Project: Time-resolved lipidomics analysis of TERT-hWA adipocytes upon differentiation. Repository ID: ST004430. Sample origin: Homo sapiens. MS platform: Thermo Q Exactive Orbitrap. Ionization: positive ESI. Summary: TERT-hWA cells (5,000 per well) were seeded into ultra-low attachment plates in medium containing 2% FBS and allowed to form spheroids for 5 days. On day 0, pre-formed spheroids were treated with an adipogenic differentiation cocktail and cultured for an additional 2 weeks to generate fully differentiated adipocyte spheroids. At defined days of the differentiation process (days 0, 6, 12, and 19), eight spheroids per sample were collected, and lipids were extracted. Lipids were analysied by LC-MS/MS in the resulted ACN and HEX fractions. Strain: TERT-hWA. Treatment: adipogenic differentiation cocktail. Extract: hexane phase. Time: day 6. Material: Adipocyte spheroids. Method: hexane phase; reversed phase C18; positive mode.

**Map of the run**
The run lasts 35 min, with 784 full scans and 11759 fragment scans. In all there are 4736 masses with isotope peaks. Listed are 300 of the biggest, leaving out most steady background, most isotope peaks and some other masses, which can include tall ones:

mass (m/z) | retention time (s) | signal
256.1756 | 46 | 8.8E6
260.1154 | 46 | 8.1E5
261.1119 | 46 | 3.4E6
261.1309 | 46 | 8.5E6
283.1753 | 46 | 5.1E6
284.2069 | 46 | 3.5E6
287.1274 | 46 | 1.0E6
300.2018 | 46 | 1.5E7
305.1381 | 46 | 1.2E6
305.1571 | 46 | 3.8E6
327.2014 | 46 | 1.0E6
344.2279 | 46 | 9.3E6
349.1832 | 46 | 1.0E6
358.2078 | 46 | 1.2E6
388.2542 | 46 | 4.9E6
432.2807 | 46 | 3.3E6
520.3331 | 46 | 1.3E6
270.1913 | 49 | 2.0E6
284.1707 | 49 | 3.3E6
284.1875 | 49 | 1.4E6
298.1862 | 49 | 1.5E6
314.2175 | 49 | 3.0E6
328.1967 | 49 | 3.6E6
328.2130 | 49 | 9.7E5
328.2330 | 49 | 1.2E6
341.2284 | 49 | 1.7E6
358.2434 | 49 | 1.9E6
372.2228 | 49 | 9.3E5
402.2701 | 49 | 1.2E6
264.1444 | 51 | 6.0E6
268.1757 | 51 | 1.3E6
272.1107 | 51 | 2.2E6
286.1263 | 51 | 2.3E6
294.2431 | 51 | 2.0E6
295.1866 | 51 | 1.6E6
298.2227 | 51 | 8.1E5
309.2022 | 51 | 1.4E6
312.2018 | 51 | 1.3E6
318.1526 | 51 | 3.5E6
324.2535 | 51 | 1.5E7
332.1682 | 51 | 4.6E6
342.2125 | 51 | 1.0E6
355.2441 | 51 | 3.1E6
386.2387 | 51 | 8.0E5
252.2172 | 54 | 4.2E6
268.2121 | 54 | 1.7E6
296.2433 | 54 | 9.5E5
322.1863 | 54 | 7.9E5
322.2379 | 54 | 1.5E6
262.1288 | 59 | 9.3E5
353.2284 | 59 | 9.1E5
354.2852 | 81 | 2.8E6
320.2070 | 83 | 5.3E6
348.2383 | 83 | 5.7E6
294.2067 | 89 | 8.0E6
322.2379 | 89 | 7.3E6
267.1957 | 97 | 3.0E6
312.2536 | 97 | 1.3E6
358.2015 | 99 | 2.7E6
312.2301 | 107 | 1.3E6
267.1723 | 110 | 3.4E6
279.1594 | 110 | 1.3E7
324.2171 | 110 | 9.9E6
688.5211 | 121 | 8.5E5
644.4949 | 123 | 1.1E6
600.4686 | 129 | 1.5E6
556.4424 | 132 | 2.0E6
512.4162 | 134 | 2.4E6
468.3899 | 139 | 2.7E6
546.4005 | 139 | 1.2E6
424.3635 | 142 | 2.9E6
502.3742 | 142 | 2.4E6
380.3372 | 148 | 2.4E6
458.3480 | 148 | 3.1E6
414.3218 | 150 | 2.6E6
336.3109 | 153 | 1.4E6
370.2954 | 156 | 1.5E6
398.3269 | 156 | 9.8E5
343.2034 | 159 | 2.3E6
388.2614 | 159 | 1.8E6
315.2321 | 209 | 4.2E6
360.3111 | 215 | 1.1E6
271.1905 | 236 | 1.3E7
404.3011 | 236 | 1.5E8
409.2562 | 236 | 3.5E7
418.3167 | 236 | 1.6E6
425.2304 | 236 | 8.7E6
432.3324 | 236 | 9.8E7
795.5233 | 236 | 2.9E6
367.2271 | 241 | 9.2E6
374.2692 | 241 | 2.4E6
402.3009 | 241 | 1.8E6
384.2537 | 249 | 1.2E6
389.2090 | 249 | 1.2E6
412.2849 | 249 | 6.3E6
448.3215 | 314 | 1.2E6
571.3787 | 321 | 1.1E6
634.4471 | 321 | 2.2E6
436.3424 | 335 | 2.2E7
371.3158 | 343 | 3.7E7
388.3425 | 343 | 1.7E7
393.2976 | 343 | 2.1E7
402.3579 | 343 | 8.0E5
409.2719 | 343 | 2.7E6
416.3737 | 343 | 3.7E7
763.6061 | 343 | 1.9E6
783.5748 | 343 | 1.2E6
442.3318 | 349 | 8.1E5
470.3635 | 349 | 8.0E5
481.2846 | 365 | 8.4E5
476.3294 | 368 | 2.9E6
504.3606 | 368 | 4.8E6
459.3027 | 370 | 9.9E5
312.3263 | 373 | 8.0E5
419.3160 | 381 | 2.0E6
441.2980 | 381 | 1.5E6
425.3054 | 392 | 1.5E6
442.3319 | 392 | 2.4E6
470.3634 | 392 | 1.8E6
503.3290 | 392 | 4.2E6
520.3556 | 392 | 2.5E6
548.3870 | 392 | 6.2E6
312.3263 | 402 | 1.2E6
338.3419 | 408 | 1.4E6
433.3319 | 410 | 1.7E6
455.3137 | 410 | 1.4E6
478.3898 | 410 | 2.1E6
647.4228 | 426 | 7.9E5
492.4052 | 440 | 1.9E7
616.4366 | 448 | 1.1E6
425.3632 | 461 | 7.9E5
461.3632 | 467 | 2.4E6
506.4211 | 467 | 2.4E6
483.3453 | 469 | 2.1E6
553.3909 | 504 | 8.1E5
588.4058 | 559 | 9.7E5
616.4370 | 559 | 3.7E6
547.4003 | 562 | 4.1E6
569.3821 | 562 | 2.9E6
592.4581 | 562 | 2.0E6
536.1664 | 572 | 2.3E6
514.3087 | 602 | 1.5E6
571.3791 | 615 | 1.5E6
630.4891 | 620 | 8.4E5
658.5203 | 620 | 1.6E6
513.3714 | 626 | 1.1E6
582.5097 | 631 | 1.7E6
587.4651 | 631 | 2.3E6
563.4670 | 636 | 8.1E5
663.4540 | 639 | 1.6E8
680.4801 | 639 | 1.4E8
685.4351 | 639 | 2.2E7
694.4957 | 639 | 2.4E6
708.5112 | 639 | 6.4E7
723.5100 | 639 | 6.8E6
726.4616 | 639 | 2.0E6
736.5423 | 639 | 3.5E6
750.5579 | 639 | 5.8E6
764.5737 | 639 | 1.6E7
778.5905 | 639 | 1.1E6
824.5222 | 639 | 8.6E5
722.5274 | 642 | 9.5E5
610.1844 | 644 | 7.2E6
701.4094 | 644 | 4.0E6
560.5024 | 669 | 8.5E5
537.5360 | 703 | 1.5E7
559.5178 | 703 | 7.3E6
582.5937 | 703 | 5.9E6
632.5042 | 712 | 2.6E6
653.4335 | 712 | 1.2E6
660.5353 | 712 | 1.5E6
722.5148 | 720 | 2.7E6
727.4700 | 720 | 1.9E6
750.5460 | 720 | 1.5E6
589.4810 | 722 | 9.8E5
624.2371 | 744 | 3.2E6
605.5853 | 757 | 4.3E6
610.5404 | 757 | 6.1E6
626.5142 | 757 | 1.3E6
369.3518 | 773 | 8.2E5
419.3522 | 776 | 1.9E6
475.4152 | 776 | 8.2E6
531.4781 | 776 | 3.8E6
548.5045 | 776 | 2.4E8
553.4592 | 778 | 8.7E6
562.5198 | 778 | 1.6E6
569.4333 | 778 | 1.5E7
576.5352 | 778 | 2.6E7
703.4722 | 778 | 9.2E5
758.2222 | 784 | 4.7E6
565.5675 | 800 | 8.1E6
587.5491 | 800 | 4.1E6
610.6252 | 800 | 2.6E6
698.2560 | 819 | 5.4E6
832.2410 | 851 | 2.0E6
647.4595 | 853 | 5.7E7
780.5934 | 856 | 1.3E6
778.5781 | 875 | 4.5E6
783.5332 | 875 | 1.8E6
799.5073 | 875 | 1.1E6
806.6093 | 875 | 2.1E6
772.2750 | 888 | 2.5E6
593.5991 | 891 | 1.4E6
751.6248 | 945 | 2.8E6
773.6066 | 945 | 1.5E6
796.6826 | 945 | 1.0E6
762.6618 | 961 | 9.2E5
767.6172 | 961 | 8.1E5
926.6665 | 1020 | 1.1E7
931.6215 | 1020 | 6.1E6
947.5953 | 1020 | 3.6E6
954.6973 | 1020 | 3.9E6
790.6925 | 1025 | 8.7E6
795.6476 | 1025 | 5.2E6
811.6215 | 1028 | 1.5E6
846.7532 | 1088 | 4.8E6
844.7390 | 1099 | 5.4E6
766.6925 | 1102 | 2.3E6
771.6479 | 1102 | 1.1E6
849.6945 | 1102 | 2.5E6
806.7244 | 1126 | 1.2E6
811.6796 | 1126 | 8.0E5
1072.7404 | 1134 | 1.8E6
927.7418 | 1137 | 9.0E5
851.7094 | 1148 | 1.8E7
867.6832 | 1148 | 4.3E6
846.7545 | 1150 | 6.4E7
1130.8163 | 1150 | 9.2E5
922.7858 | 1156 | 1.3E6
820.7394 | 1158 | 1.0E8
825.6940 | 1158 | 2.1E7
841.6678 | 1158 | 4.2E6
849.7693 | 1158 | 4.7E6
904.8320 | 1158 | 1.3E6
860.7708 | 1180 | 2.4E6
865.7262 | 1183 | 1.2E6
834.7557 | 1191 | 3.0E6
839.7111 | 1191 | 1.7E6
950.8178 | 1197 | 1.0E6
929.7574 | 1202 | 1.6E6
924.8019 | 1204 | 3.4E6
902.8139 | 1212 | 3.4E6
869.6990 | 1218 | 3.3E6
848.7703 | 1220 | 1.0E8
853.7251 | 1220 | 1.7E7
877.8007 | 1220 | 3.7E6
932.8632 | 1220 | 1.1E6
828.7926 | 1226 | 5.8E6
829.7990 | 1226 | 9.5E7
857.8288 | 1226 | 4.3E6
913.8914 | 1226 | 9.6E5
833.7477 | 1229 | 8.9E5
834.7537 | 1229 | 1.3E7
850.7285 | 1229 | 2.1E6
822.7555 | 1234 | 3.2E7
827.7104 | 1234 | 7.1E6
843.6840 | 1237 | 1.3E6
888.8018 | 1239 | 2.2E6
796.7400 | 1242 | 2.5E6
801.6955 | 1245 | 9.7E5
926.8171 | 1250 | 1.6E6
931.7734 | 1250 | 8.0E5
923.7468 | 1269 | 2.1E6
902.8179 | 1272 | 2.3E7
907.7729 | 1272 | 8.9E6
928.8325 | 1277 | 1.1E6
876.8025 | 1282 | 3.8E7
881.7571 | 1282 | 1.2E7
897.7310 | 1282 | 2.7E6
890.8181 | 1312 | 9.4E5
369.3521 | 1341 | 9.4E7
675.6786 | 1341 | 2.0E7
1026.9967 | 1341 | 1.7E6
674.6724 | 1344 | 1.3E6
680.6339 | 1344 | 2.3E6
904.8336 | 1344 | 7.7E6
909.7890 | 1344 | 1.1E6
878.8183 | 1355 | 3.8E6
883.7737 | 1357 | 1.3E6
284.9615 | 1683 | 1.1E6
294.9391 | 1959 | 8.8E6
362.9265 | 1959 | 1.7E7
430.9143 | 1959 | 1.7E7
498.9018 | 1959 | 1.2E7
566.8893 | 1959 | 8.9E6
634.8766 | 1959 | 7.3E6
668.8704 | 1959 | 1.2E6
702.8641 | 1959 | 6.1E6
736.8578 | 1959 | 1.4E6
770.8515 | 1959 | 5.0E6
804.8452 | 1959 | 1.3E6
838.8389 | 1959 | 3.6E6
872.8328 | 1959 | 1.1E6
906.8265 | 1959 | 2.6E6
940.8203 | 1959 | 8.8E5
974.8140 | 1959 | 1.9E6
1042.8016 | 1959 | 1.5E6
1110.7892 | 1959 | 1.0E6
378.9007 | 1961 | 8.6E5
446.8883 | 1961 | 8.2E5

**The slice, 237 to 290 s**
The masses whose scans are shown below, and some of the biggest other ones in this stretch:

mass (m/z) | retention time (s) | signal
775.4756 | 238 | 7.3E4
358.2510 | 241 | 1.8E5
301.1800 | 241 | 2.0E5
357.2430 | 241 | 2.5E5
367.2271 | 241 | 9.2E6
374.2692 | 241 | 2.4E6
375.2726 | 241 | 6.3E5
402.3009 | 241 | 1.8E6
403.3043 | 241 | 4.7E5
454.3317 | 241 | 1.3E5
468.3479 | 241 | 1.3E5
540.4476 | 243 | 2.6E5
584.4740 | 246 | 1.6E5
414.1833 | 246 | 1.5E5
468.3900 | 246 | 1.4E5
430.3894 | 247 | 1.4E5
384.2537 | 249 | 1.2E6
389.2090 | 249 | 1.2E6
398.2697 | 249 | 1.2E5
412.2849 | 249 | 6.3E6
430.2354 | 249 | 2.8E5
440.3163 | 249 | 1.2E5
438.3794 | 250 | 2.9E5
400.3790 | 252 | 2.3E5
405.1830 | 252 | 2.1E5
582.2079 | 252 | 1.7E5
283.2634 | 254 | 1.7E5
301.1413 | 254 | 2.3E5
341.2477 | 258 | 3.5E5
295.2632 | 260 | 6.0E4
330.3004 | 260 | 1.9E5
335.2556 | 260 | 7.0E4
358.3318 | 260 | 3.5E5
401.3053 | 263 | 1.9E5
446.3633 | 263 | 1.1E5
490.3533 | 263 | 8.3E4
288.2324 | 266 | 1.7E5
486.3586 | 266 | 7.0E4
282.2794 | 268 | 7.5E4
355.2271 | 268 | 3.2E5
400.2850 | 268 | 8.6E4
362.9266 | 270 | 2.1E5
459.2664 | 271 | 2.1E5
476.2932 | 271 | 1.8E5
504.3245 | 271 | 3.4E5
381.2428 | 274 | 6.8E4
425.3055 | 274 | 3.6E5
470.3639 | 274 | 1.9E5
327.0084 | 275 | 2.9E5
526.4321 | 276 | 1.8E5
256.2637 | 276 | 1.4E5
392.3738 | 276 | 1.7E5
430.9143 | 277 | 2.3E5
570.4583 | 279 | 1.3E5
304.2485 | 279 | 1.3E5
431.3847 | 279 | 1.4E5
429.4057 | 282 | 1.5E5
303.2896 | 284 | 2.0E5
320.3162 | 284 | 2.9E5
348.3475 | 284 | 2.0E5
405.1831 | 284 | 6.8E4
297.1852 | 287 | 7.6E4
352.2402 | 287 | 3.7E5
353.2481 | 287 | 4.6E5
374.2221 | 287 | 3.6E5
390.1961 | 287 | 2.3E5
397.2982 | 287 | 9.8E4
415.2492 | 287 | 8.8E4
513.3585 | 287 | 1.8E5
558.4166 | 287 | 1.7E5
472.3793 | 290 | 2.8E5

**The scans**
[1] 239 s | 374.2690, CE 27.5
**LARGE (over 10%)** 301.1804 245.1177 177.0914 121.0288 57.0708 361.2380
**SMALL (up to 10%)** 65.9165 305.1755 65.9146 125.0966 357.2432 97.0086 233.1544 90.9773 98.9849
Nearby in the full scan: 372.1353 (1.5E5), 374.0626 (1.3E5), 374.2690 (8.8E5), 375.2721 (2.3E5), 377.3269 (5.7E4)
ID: Likely formula C23H32O3 ([M+NH4]+, ion C23H36NO3+). Confidence 0.71.
Peak formulas, by exact mass:
57.0708 = C4H9+
121.0288 = C7H5O2+
125.0966 = C8H13O+
177.0914 = C11H13O2+ (C12H23NO lost)
245.1177 = C15H17O3+ (C8H19N lost)
301.1804 = C19H25O3+ (C4H11N lost)

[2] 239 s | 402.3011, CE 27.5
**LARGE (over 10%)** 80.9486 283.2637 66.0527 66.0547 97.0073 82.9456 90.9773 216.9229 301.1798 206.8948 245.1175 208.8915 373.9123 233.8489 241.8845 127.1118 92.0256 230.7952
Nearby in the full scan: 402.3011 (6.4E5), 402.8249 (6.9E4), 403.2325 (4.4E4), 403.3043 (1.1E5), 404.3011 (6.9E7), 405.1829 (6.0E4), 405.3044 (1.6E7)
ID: Tentative composition C25H40NO3+. Much of the strong signal is not assigned to this ion.

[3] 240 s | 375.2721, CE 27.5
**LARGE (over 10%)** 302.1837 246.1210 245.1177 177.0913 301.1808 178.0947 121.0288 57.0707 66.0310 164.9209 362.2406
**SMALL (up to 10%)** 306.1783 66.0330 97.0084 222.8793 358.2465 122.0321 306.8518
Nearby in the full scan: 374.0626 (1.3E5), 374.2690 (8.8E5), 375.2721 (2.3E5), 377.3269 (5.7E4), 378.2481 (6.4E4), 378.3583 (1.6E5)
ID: Tentative composition C23H36NO3+. What was isolated is the M+1 isotope of that ion.

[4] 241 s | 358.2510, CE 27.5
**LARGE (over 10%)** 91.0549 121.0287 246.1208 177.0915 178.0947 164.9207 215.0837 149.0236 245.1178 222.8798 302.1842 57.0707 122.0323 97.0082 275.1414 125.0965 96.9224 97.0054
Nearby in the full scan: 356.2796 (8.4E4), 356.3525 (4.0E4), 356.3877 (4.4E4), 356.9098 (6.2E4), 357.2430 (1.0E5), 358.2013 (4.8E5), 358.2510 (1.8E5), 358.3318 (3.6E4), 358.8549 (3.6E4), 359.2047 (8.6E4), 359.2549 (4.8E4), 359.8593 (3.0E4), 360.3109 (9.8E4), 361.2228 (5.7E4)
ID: Low-mass fragments fit 149.0236 C8H5O3+, 125.0965 C8H13O+, 91.0549 C7H7+. The spectrum may be mixed.

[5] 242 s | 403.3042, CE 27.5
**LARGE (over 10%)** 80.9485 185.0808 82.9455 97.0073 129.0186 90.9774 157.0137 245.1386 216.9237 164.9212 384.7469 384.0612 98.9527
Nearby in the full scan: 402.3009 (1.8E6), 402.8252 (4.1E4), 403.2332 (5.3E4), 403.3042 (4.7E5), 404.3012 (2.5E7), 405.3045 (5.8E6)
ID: Tentative composition C25H40NO3+. What was isolated is the M+1 isotope of that ion.

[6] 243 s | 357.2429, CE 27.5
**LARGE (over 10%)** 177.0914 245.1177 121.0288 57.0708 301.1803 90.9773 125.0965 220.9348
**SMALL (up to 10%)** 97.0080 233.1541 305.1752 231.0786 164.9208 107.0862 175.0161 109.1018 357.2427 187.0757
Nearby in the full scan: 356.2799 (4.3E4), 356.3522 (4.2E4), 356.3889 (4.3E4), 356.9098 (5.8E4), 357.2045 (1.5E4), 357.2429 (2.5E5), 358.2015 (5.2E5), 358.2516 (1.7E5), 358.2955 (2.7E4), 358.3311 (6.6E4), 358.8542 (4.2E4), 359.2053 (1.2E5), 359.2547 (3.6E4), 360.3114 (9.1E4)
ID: Elutes with scan 1, and together they fit one molecule, C23H32O3, as [M+NH4]+ there and [M+H]+ here. That would make the ion C23H33O3+.
Peak formulas, by exact mass:
57.0708 = C4H9+
121.0288 = C7H5O2+
125.0965 = C8H13O+
177.0914 = C11H13O2+ (C12H20O lost)
233.1541 = C15H21O2+ (C8H12O lost)
245.1177 = C15H17O3+ (C8H16 lost)
301.1803 = C19H25O3+ (C4H8 lost)
357.2427 = C23H33O3+ precursor

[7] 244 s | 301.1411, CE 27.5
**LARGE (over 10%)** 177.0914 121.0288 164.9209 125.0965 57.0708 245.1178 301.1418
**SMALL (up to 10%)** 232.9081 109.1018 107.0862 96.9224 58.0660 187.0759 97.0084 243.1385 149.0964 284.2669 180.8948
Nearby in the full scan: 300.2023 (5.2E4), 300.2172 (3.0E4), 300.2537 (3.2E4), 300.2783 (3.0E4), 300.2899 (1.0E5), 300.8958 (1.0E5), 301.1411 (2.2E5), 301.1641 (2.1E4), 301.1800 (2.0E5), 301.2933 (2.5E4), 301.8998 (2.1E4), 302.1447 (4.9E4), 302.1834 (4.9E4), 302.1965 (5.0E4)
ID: Likely formula C16H22O4 ([M+Na]+, ion C16H22NaO4+). Confidence 0.90. Likely class: Benzene and substituted derivatives. This ion alone may not settle the call.
Peak formulas, by exact mass:
57.0708 = C4H9+
107.0862 = C8H11+ (C8H11NaO4 lost)
109.1018 = C8H13+ (C8H9NaO4 lost)
121.0288 = C7H5O2+ (C9H17NaO2 lost)
125.0965 = C8H13O+ (C8H9NaO3 lost)
177.0914 = C11H13O2+ (C5H9NaO2 lost)
245.1178 = C15H17O3+
301.1418 = C16H22NaO4+ precursor

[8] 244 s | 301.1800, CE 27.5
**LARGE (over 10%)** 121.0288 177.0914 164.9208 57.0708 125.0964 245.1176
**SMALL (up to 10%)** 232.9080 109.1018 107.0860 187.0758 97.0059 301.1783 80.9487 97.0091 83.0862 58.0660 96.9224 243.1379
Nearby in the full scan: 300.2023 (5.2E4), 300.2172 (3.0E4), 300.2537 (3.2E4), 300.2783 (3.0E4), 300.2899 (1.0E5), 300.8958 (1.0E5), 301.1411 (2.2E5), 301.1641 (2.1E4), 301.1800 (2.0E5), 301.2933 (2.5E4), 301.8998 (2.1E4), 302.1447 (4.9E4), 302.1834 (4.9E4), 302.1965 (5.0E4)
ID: Elutes with scan 1, which has this ion among its fragments, so it may be a piece formed before the scan. From this scan alone: Low-mass fragments fit 125.0964 C8H13O+, 109.1018 C8H13+, 107.0860 C8H11+. The spectrum may be mixed.

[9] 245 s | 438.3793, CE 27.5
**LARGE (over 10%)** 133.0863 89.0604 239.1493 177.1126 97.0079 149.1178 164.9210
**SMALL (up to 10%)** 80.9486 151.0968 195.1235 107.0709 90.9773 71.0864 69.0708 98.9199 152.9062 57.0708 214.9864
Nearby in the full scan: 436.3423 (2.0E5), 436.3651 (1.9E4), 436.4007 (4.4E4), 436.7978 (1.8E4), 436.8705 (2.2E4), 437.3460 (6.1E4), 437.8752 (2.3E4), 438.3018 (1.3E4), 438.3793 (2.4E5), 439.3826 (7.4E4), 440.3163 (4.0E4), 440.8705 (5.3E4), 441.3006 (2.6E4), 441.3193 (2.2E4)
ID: Likely formula C23H48O6 ([M+NH4]+, ion C23H52NO6+). Confidence 0.88. Likely class: Organooxygen compounds.
Chance of each structure for C23H48O6 [M+NH4]+:
2-[2-[2-[2-(2-tridecoxyethoxy)ethoxy]ethoxy]ethoxy]ethanol, CCCCCCCCCCCCCOCCOCCOCCOCCOCCO: 0.13
CCCCCCCCCCCC(C)OCCOCCOCCOCCOCCO (in silico): 0.08
CCCCCCCC(CCCCC)OCCOCCOCCOCCOCCO: 0.03
not listed: 0.76
Peak formulas, by exact mass:
69.0708 = C5H9+
71.0864 = C5H11+
107.0709 = C4H11O3+
149.1178 = C7H17O3+
151.0968 = C6H15O4+
195.1235 = C8H19O5+
239.1493 = C10H23O6+ (C13H29N lost)

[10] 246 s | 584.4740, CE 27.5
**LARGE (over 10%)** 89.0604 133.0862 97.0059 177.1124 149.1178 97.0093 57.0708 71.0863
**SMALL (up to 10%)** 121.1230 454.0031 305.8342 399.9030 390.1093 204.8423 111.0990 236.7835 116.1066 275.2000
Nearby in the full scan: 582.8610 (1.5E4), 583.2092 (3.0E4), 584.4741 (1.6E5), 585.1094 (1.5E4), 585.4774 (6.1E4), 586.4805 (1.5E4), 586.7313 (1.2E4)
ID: Likely formula C30H62O9 ([M+NH4]+, ion C30H66NO9+). This scan alone may not settle the call. Confidence 0.75.
Chance of each structure for C30H62O9 [M+NH4]+:
CCCCCCCCCCCCCCOCCOCCOCCOCCOCCOCCOCCOCCO: 0.31
CCCCCCCOCCOCCOCCOCCOCCOCCOCCOCCOCCCCCCC: 0.11
CCCCCCCCOCCOCCOCCOCCOCCOCCOCCOCCOCCCCCC: 0.03
not listed: 0.55
Peak formulas, by exact mass:
57.0708 = C4H9+
71.0863 = C5H11+
89.0604 = C4H9O2+
133.0862 = C6H13O3+
149.1178 = C7H17O3+
177.1124 = C8H17O4+

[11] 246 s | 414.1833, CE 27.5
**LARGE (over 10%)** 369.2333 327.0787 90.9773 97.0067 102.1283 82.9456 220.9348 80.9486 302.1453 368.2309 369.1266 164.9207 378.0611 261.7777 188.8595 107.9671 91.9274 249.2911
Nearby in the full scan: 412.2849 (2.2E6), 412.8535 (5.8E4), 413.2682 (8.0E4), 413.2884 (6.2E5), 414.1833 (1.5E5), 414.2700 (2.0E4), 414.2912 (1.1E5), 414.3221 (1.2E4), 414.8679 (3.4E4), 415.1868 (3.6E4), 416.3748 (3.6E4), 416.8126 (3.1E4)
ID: Mass differences fit C2H7N to 369.1266. Low-mass fragments fit 102.1283 C6H16N+.

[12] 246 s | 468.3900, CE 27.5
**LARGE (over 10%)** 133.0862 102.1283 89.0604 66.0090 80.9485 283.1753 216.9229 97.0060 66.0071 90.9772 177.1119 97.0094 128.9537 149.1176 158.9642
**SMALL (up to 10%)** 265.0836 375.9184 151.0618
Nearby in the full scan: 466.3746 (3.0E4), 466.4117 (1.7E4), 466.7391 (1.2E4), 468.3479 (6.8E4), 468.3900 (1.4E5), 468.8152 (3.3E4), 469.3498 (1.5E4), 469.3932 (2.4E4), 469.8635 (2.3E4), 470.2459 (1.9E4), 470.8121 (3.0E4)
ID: Tentative composition C24H54NO7+. Confidence 0.58.
Peak formulas, by exact mass:
149.1176 = C7H17O3+
283.1753 = C12H27O7+ (C12H27N lost)

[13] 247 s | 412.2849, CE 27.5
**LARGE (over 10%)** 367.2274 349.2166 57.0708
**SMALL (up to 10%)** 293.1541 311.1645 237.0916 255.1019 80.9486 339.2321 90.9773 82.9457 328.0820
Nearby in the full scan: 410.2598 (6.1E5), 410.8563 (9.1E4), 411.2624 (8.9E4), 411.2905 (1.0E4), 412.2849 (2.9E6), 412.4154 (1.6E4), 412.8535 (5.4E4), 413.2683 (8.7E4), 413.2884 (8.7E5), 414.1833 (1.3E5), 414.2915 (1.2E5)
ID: Mass differences fit C2H7N to 367.2274. Tentative formulas, best first: C26H38NO3+, score 0.91. The first would be C26H37NO3 as [M+H]+. If C26H38NO3+: assigned product ions: 367.2274 C24H31O3+, 349.2166 C24H29O2+, 311.1645 C20H23O3+, 255.1019 C16H15O3+, 57.0708 C4H9+.

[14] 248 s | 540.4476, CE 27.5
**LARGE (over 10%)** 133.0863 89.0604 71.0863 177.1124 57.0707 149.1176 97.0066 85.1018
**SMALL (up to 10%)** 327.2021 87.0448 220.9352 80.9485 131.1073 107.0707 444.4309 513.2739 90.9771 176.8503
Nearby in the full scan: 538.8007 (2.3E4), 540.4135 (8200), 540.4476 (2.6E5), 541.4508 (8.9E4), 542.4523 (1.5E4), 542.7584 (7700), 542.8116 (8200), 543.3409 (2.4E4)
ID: Tentatively CCCCCCCCCCCCCCOCCOCCOCCOCCOCCOCCOCCO or a related isomer (C28H58O8, [M+NH4]+). Confidence 0.51.
Peak formulas, by exact mass:
57.0707 = C4H9+
71.0863 = C5H11+
85.1018 = C6H13+
87.0448 = C4H7O2+
107.0707 = C4H11O3+
131.1073 = C7H15O2+
149.1176 = C7H17O3+
327.2021 = C14H31O8+

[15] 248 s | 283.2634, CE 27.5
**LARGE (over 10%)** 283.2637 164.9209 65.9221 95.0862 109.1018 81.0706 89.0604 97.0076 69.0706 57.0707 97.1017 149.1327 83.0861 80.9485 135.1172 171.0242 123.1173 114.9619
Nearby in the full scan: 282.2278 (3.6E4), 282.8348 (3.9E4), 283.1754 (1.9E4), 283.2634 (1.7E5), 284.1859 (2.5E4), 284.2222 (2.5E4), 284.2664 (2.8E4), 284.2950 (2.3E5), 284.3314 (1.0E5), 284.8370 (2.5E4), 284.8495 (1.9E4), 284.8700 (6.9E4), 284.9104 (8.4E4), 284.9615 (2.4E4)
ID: Likely formula C18H34O2 ([M+H]+, ion C18H35O2+). Confidence 0.89.
Peak formulas, by exact mass:
57.0707 = C4H9+
69.0706 = C5H9+
81.0706 = C6H9+
83.0861 = C6H11+
95.0862 = C7H11+ (C11H24O2 lost)
97.1017 = C7H13+ (C11H22O2 lost)
109.1018 = C8H13+ (C10H22O2 lost)
123.1173 = C9H15+ (C9H20O2 lost)
135.1172 = C10H15+
149.1327 = C11H17+
283.2637 = C18H35O2+ precursor

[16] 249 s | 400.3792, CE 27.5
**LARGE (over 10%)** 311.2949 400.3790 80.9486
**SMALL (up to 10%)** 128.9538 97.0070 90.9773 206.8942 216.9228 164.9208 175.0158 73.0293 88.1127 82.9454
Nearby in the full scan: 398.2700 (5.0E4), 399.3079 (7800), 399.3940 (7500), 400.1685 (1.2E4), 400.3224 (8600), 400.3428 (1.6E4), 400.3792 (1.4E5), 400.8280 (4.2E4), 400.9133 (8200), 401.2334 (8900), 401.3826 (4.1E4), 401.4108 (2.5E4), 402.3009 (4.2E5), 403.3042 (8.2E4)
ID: Ion formula C24H50NO3+; adduct and structure open. Confidence 0.99.
Chance of each structure for C24H50NO3 [M]+:
2-hydroxyethyl-dimethyl-(2-octadecanoyloxyethyl)azanium, CCCCCCCCCCCCCCCCCC(=O)OCC[N+](C)(C)CCO: 0.43
not listed: 0.57
Peak formulas, by exact mass:
311.2949 = C20H39O2+ (C4H11NO lost)
400.3790 = C24H50NO3+ precursor

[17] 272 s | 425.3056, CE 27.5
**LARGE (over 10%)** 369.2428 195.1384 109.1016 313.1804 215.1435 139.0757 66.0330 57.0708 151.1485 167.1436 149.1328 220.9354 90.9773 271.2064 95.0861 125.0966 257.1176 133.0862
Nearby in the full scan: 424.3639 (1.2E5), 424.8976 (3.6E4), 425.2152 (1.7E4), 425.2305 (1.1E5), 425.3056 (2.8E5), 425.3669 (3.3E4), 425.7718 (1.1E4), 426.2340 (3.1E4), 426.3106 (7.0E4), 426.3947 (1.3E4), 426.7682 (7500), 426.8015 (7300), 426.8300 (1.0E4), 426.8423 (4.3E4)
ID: Ion formula C28H41O3+; adduct and structure open. Confidence 0.94.
Peak formulas, by exact mass:
57.0708 = C4H9+
95.0861 = C7H11+
109.1016 = C8H13+
125.0966 = C8H13O+
139.0757 = C8H11O2+
149.1328 = C11H17+
151.1485 = C11H19+
167.1436 = C11H19O+
195.1384 = C12H19O2+
215.1435 = C15H19O+
257.1176 = C16H17O3+ (C12H24 lost)
271.2064 = C19H27O+ (C9H14O2 lost)
313.1804 = C20H25O3+ (C8H16 lost)
369.2428 = C24H33O3+ (C4H8 lost)

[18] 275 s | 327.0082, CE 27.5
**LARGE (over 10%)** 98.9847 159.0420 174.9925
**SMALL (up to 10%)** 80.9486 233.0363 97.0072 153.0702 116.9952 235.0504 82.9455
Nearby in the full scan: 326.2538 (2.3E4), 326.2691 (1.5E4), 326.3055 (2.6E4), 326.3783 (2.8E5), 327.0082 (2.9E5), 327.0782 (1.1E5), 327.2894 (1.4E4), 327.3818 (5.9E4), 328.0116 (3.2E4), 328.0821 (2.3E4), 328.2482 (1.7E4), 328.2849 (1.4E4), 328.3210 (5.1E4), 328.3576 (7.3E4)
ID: Tentative composition C9H19Cl3O4P+.

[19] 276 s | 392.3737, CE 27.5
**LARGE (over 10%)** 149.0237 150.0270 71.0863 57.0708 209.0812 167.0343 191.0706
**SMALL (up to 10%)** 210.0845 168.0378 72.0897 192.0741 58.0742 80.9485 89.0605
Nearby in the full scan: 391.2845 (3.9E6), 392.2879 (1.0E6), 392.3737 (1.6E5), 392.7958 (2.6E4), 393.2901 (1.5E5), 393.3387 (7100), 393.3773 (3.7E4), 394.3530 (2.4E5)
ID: Tentative composition C22H50NO4+. The spectrum may be mixed.

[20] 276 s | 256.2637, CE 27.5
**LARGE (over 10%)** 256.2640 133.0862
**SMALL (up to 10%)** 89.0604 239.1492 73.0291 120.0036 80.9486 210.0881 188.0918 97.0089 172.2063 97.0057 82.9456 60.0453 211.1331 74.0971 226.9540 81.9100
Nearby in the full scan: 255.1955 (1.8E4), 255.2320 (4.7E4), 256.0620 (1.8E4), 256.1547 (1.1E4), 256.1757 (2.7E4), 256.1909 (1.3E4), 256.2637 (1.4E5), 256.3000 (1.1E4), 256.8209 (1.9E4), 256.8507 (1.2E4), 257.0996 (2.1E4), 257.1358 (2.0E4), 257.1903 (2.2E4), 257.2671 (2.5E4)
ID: Low-mass fragments fit 172.2063 C11H26N+, 74.0971 C4H12N+.

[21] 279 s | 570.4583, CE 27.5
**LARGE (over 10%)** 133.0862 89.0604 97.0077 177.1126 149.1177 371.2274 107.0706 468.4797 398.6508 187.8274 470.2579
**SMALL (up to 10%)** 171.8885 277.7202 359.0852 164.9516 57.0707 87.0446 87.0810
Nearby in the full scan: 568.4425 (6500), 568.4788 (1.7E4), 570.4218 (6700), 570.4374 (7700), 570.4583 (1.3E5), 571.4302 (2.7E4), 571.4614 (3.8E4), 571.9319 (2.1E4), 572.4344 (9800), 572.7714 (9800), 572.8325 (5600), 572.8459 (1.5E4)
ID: Likely formula C29H60O9 ([M+NH4]+, ion C29H64NO9+). Confidence 0.89. Likely class: Organooxygen compounds.
Chance of each structure for C29H60O9 [M+NH4]+:
CCCCCCCCCCCCCOCCOCCOCCOCCOCCOCCOCCOCCO: 0.17
CCCCCCCCCCCC(C)OCCOCCOCCOCCOCCOCCOCCOCCO: 0.10
CCCCCCCCCCOCCOCCOCCOCCOCCOCCOCCOCCOC(C)C: 0.05
CC(C)CCCCCCCCCCOCCOCCOCCOCCOCCOCCOCCOCCO: 0.03
not listed: 0.65
Peak formulas, by exact mass:
57.0707 = C4H9+
87.0446 = C4H7O2+
87.0810 = C5H11O+
89.0604 = C4H9O2+
107.0706 = C4H11O3+
133.0862 = C6H13O3+
149.1177 = C7H17O3+
177.1126 = C8H17O4+

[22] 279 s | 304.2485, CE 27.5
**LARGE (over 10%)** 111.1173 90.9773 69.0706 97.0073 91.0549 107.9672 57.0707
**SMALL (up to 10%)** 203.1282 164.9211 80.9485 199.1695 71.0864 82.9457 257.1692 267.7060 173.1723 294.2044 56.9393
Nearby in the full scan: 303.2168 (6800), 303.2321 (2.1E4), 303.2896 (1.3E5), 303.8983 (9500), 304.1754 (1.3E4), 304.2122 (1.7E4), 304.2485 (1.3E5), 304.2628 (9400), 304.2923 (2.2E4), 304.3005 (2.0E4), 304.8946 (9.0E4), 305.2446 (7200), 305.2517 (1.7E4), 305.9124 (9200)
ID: [M+NH4]+ of C16H30O4; best candidate, uncertain: 2,2,4-Trimethyl-1,3-pentadienol diisobutyrate, CC(C)C(=O)OCC(C)(C)C(OC(=O)C(C)C)C(C)C. Confidence 0.59.
Chance of each structure for C16H30O4 [M+NH4]+:
2,2,4-Trimethyl-1,3-pentadienol diisobutyrate, CC(C)C(=O)OCC(C)(C)C(OC(=O)C(C)C)C(C)C: 0.59
not listed: 0.41
Peak formulas, by exact mass:
57.0707 = C4H9+
69.0706 = C5H9+
71.0864 = C5H11+
91.0549 = C7H7+
111.1173 = C8H15+ (C8H19NO4 lost)
199.1695 = C12H23O2+ (C4H11NO2 lost)
203.1282 = C10H19O4+ (C6H15N lost)

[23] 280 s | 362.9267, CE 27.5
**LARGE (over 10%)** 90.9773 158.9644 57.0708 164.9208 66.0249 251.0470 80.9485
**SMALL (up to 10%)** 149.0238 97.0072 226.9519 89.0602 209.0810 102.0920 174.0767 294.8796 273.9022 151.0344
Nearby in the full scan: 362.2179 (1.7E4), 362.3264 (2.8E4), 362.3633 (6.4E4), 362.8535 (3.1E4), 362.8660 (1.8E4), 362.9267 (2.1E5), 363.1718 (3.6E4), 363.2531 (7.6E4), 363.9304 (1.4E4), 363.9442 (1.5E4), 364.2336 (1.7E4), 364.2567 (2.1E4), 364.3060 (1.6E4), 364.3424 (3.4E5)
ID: Likely salt cluster ion. Confidence 0.94. The spectrum may be mixed.

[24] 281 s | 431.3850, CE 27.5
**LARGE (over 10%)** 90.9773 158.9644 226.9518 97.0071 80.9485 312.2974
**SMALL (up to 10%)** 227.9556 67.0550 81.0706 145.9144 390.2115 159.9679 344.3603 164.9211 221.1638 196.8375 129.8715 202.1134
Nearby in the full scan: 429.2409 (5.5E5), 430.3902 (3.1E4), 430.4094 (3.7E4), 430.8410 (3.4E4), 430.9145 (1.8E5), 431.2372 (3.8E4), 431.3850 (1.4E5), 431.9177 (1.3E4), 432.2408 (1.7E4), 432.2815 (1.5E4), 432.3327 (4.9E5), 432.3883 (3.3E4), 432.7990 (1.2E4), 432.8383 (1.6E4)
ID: Low-mass fragments fit 81.0706 C6H9+, 67.0550 C5H7+. The spectrum may be mixed.

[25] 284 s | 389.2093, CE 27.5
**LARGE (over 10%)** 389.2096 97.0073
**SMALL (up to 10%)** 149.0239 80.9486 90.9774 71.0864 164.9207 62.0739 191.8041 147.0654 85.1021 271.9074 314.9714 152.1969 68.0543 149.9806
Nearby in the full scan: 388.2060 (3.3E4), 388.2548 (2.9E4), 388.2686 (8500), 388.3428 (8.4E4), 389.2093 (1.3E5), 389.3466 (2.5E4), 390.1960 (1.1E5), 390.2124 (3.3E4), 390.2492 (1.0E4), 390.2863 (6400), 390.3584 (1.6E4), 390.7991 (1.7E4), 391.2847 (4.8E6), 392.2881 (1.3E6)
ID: Ion formula C24H30NaO3+; adduct and structure open. This ion alone may not settle the call.

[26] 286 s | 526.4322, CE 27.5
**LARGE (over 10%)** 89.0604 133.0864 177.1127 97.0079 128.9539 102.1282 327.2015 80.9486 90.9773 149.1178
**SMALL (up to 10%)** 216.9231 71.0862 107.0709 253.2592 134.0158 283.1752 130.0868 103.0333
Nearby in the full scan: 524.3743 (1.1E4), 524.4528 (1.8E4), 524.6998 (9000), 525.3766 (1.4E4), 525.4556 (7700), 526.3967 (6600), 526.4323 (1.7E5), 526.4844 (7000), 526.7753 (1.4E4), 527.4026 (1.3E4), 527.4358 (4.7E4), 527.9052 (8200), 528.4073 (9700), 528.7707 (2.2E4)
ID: Likely formula C27H56O8 ([M+NH4]+, ion C27H60NO8+). Confidence 0.90.
Chance of each structure for C27H56O8 [M+NH4]+:
CCCCCCCCCCCCCOCCOCCOCCOCCOCCOCCOCCO: 0.27
CC(C)CCCCCCCCCCOCCOCCOCCOCCOCCOCCOCCO: 0.07
CCCCCCCCCCCC(C)OCCOCCOCCOCCOCCOCCOCCO (in silico): 0.04
not listed: 0.62
Peak formulas, by exact mass:
71.0862 = C5H11+
107.0709 = C4H11O3+
149.1178 = C7H17O3+

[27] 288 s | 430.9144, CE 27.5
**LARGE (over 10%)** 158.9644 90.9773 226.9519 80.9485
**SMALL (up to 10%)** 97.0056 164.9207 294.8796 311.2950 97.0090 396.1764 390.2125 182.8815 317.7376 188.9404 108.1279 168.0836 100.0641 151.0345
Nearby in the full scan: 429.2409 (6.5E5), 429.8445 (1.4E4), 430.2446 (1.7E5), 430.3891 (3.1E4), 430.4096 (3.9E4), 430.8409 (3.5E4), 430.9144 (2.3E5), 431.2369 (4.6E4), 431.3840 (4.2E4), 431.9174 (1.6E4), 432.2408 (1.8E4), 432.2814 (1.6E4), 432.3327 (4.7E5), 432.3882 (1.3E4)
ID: Likely salt cluster ion. Confidence 0.84.

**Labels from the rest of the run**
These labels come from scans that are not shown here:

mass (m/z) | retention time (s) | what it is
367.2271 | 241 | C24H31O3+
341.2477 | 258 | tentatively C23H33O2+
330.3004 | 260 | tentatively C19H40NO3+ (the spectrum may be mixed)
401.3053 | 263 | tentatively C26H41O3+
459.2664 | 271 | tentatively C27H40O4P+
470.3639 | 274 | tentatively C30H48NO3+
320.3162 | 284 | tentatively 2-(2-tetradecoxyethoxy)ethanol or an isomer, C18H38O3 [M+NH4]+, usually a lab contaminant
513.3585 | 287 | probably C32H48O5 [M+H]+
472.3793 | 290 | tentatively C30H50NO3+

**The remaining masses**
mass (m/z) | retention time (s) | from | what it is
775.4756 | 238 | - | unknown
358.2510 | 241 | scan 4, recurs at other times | unknown (perhaps background, or a peak's tail)
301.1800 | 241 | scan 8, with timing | probably an in-source fragment of the molecule that gives 374.2692 (C23H32O3)
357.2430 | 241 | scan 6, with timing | probably [M+H]+ of the molecule that gives 374.2692 (C23H32O3)
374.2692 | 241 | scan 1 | probably C23H32O3 [M+NH4]+
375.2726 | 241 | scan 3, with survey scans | probably an isotope peak of 374.2692
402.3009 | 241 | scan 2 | tentatively C25H40NO3+ (the spectrum may be mixed)
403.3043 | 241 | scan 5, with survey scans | probably an isotope peak of 402.3009
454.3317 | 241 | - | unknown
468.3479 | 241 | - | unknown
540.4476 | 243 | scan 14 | tentatively CCCCCCCCCCCCCCOCCOCCOCCOCCOCCOCCOCCO or an isomer, C28H58O8 [M+NH4]+, usually a lab contaminant
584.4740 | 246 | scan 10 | probably C30H62O9 [M+NH4]+
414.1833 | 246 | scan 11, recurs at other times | unknown (perhaps background, or a peak's tail)
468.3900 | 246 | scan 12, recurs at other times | tentatively C24H54NO7+ (perhaps background, or a peak's tail)
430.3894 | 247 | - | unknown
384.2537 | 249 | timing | probably [M+NH4]+ of the molecule that gives 389.2090 (C24H30O3)
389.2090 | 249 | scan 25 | probably C24H30NaO3+, which with 384.2537 and 405.1830 fits [M+Na]+ of C24H30O3
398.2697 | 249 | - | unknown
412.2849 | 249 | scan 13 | unknown
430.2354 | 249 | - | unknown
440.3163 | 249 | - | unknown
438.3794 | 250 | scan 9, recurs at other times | probably C23H48O6 [M+NH4]+ (perhaps background, or a peak's tail)
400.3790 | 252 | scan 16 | C24H50NO3+
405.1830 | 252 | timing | probably [M+K]+ of the molecule that gives 389.2090 (C24H30O3)
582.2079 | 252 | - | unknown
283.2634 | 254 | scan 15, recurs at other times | probably C18H34O2 [M+H]+ (perhaps background, or a peak's tail)
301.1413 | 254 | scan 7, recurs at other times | probably C16H22O4 [M+Na]+ (perhaps background, or a peak's tail)
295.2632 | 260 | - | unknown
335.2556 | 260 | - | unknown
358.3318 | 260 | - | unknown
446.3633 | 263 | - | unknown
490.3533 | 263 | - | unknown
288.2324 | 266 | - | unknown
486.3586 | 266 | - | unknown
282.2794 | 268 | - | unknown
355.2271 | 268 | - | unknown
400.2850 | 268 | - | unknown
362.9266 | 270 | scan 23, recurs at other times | probably a salt cluster ion (perhaps background, or a peak's tail)
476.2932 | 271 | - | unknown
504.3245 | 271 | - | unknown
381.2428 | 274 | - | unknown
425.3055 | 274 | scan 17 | C28H41O3+
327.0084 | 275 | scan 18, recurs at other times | tentatively C9H19Cl3O4P+ (perhaps background, or a peak's tail)
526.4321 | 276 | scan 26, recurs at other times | probably C27H56O8 [M+NH4]+ (perhaps background, or a peak's tail)
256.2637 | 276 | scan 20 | unknown
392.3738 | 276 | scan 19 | tentatively C22H50NO4+ (the spectrum may be mixed)
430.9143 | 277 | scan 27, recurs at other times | probably a salt cluster ion (perhaps background, or a peak's tail)
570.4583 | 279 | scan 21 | probably C29H60O9 [M+NH4]+
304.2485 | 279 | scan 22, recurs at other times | tentatively 2,2,4-Trimethyl-1,3-pentadienol diisobutyrate, C16H30O4 [M+NH4]+, usually a lab contaminant (perhaps background, or a peak's tail)
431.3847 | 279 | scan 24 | unknown
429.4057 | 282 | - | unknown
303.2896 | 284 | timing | probably [M+H]+ of the molecule that gives 320.3162 (tentatively 2-(2-tetradecoxyethoxy)ethanol or an isomer), usually a lab contaminant
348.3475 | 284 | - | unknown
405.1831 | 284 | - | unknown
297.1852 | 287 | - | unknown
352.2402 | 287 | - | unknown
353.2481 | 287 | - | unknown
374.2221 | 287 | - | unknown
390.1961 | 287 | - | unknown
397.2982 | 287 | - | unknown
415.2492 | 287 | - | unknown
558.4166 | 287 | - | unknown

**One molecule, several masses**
- At 241 s, 3 masses probably come from one molecule, C23H32O3: 374.2692 [M+NH4]+, 357.2430 [M+H]+ and 301.1800 fragment.
- At 249 s, 3 masses probably come from one molecule, C24H30O3: 389.2090 [M+Na]+, 384.2537 [M+NH4]+ and 405.1830 [M+K]+.
- At 284 s, 2 masses probably come from one molecule, tentatively 2-(2-tetradecoxyethoxy)ethanol or an isomer (C18H38O3), usually a lab contaminant: 320.3162 [M+NH4]+ and 303.2896 [M+H]+.